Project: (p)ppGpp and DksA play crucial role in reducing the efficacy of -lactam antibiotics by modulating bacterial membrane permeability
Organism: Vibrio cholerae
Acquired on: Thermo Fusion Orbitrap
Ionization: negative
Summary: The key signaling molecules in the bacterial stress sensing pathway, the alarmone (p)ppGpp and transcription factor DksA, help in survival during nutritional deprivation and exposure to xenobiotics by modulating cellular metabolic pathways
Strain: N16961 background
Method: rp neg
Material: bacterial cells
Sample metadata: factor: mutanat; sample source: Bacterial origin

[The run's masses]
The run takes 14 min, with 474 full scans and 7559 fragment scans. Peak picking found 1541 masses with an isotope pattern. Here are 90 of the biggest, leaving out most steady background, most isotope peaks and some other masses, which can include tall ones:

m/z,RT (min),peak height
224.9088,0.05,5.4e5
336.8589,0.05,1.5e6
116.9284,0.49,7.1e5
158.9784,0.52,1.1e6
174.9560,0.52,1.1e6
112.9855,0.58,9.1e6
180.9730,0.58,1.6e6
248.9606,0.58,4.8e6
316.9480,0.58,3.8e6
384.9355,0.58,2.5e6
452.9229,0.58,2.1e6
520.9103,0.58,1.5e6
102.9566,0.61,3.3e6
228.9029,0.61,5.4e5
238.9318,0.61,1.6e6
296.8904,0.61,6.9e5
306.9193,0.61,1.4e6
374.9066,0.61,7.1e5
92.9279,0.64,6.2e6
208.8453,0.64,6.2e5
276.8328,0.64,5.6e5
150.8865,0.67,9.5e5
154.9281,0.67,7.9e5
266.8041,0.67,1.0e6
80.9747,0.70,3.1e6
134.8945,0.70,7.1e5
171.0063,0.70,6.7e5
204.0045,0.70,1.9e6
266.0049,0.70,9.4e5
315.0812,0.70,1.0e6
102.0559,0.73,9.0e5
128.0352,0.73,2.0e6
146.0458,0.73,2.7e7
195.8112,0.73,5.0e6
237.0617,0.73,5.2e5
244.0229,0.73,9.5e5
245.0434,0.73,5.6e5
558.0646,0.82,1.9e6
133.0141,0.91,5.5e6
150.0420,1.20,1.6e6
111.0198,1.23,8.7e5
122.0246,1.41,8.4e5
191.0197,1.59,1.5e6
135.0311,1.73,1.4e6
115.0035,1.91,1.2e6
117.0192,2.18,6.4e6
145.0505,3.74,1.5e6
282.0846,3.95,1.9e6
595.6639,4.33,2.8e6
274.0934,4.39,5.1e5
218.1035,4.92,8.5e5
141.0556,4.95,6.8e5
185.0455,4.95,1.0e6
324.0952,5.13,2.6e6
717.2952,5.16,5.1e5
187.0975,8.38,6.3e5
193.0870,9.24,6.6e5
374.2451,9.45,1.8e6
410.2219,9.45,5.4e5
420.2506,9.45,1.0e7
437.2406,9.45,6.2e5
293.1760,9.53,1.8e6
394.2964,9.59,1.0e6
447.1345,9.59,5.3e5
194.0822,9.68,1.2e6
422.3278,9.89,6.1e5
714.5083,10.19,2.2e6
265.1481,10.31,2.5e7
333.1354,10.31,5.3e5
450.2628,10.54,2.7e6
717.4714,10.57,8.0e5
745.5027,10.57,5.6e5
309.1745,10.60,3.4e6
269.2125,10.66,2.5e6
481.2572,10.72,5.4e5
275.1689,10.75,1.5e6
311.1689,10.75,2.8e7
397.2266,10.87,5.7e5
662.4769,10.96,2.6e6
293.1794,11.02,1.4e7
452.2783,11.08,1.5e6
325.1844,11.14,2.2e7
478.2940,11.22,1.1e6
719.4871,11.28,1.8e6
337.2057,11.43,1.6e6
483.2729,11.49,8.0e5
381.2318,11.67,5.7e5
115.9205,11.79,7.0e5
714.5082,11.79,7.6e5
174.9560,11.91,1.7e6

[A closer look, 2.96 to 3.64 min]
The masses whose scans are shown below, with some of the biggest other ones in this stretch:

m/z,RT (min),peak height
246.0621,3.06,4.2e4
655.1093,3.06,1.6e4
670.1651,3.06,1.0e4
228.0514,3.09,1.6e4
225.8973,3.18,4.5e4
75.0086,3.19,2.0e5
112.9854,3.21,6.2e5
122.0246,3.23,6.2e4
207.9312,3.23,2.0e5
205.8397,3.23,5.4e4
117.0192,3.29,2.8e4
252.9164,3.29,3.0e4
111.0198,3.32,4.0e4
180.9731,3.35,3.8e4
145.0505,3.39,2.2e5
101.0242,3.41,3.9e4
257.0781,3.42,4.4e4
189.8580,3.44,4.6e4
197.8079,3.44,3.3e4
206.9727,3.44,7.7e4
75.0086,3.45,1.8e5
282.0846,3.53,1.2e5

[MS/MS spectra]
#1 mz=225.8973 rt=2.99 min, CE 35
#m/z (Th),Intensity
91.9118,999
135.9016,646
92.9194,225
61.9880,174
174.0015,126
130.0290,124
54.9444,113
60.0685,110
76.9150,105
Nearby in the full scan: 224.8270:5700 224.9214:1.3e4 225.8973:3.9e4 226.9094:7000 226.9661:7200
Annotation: Likely inorganic or metal-containing ion.

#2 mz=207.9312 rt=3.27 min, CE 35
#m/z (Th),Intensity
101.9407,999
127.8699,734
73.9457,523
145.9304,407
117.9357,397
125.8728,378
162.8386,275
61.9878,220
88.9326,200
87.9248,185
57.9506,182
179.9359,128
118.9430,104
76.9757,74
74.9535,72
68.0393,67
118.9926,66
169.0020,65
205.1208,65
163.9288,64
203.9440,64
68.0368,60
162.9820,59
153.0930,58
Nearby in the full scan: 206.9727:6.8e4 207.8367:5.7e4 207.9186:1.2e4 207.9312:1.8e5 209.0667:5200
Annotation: Likely inorganic or metal-containing ion.

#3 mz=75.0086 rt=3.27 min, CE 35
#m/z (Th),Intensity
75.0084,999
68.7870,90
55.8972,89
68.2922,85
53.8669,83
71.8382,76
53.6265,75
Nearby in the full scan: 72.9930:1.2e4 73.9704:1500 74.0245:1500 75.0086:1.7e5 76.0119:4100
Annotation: Composition C2H3O3-; not identified further. A better scan would help confirm this.

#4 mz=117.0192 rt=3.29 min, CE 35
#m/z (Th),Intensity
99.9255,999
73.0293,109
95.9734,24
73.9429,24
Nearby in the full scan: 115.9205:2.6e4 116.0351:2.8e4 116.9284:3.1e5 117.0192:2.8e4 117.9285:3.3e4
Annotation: Ion formula probably C4H5O4-. A better scan would help confirm this. Much of the strong signal is not assigned to this ion. The spectrum may be mixed.

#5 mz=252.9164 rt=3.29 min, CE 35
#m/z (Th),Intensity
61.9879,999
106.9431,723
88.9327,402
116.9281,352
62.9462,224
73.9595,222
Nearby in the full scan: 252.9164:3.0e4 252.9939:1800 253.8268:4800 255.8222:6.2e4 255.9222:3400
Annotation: Likely inorganic or metal-containing ion.

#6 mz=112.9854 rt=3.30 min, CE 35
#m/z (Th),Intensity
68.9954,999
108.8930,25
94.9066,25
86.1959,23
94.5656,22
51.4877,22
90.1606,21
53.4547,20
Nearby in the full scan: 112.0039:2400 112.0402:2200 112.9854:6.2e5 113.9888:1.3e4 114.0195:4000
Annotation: [M-H]- of C2HF3O2; best candidate, uncertain: Trifluoroacetic acid, O=C(O)C(F)(F)F.
Ranked candidates for C2HF3O2 [M-H]-:
  Trifluoroacetic acid, O=C(O)C(F)(F)F, p=0.60
  not listed, p=0.40
Fragment ions:
  68.9954 = CF3- (CO2 lost)

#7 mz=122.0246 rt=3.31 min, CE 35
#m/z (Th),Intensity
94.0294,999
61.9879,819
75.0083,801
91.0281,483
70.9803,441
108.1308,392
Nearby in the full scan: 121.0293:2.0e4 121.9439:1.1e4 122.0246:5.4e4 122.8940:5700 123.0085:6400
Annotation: Ion formula probably C6H4NO2-. A better scan would help confirm this. Much of the strong signal is not assigned to this ion.

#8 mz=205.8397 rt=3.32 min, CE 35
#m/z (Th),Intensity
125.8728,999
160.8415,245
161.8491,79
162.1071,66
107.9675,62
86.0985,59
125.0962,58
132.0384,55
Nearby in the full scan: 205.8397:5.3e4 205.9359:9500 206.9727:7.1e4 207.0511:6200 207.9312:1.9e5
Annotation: Likely inorganic or metal-containing ion.

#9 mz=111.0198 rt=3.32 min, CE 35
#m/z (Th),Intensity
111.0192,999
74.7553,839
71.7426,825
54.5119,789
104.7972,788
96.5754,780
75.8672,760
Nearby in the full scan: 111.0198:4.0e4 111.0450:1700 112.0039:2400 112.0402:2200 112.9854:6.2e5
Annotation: Ion formula probably C4H3N2O2-. Possibly formed in the source. Much of the strong signal is not assigned to this ion.

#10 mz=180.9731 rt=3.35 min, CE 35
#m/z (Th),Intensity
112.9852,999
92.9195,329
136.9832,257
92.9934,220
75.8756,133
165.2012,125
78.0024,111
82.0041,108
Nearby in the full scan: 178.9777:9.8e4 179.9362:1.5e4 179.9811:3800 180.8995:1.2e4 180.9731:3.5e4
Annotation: Likely inorganic or metal-containing ion.

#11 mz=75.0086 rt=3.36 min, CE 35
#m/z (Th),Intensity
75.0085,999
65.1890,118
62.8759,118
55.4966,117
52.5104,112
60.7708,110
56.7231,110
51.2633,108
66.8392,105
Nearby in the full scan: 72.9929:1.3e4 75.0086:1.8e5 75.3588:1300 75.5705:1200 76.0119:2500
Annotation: Composition C2H3O3-; not identified further. A better scan would help confirm this.

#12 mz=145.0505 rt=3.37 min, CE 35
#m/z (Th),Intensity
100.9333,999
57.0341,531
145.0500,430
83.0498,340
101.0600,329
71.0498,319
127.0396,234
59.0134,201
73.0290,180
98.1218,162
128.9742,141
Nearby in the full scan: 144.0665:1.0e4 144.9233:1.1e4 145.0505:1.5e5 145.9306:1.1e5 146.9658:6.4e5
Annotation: Composition C6H9O4-; not identified further.
Fragment ions:
  145.0500 = precursor
  127.0396 = C6H7O3- (H2O lost)
  101.0600 = C5H9O2- (CO2 lost)
  83.0498 = C5H7O- (CH2O3 lost)
  73.0290 = C3H5O2- (C3H4O2 lost)
  71.0498 = C4H7O- (C2H2O3 lost)
  59.0134 = C2H3O2- (C4H6O2 lost)
  57.0341 = C3H5O- (C3H4O3 lost)

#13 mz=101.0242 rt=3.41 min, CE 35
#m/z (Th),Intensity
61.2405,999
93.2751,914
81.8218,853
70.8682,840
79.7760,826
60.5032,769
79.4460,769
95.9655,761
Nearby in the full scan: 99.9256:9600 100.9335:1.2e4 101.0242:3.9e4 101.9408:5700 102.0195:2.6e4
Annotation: Ion formula probably C4H5O3-. Possibly formed in the source. Much of the strong signal is not assigned to this ion.

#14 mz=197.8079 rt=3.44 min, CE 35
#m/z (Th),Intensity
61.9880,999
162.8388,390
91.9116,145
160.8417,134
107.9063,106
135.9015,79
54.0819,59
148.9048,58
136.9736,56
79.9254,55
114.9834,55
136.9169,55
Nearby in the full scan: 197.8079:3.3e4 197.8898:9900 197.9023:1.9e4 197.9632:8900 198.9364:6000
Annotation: Likely inorganic or metal-containing ion. A better scan would help confirm this. The spectrum may be mixed.

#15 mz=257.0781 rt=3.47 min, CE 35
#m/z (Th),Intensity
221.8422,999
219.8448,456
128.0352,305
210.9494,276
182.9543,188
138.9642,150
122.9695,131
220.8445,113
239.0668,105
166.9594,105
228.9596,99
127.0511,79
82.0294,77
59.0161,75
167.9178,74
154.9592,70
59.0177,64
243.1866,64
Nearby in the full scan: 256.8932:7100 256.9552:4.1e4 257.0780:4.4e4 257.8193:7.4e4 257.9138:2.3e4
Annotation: Likely inorganic or metal-containing ion. The spectrum may be mixed.

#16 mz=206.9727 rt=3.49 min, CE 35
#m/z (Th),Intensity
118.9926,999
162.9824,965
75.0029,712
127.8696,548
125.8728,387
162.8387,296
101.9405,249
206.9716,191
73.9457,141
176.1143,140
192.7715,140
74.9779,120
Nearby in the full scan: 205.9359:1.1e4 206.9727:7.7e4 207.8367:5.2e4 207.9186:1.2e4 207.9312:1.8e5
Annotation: Likely inorganic or metal-containing ion.

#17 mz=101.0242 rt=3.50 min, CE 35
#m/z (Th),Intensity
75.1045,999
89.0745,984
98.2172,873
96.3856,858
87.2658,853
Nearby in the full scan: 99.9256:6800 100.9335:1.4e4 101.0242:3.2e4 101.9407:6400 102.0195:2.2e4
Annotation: Ion formula probably C4H5O3-. Possibly formed in the source. Much of the strong signal is not assigned to this ion.

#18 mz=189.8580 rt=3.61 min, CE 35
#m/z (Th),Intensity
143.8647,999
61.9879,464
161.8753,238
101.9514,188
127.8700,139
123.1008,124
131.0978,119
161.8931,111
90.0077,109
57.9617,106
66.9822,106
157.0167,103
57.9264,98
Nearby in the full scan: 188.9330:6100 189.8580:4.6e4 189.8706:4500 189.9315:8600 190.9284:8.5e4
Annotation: Likely inorganic or metal-containing ion.

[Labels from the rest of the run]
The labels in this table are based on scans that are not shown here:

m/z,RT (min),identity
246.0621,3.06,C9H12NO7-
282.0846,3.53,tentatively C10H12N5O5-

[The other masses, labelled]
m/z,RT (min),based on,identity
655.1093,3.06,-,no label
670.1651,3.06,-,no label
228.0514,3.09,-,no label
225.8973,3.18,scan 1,probably an inorganic or metal-containing ion
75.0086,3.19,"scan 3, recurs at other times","probably C2H3O3- (perhaps background, or a peak's tail)"
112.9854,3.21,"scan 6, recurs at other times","tentatively Trifluoroacetic acid, C2HF3O2 [M-H]-, usually a lab contaminant (perhaps background, or a peak's tail)"
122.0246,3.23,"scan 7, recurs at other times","tentatively C6H4NO2- (the spectrum may be mixed) (perhaps background, or a peak's tail)"
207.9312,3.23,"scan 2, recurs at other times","probably an inorganic or metal-containing ion (perhaps background, or a peak's tail)"
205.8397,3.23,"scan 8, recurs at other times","probably an inorganic or metal-containing ion (perhaps background, or a peak's tail)"
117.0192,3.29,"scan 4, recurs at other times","tentatively C4H5O4- (the spectrum may be mixed) (perhaps background, or a peak's tail)"
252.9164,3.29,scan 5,probably an inorganic or metal-containing ion
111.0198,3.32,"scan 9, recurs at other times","tentatively C4H3N2O2- (the spectrum may be mixed) (perhaps background, or a peak's tail)"
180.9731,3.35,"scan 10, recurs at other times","probably an inorganic or metal-containing ion (perhaps background, or a peak's tail)"
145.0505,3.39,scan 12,C6H9O4-
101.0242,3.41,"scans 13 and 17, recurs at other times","tentatively C4H5O3- (the spectrum may be mixed) (perhaps background, or a peak's tail)"
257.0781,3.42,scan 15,probably an inorganic or metal-containing ion
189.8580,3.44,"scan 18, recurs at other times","probably an inorganic or metal-containing ion (perhaps background, or a peak's tail)"
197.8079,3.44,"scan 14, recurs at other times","probably an inorganic or metal-containing ion (perhaps background, or a peak's tail)"
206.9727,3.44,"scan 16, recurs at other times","probably an inorganic or metal-containing ion (perhaps background, or a peak's tail)"
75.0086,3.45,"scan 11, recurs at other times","probably C2H3O3- (perhaps background, or a peak's tail)"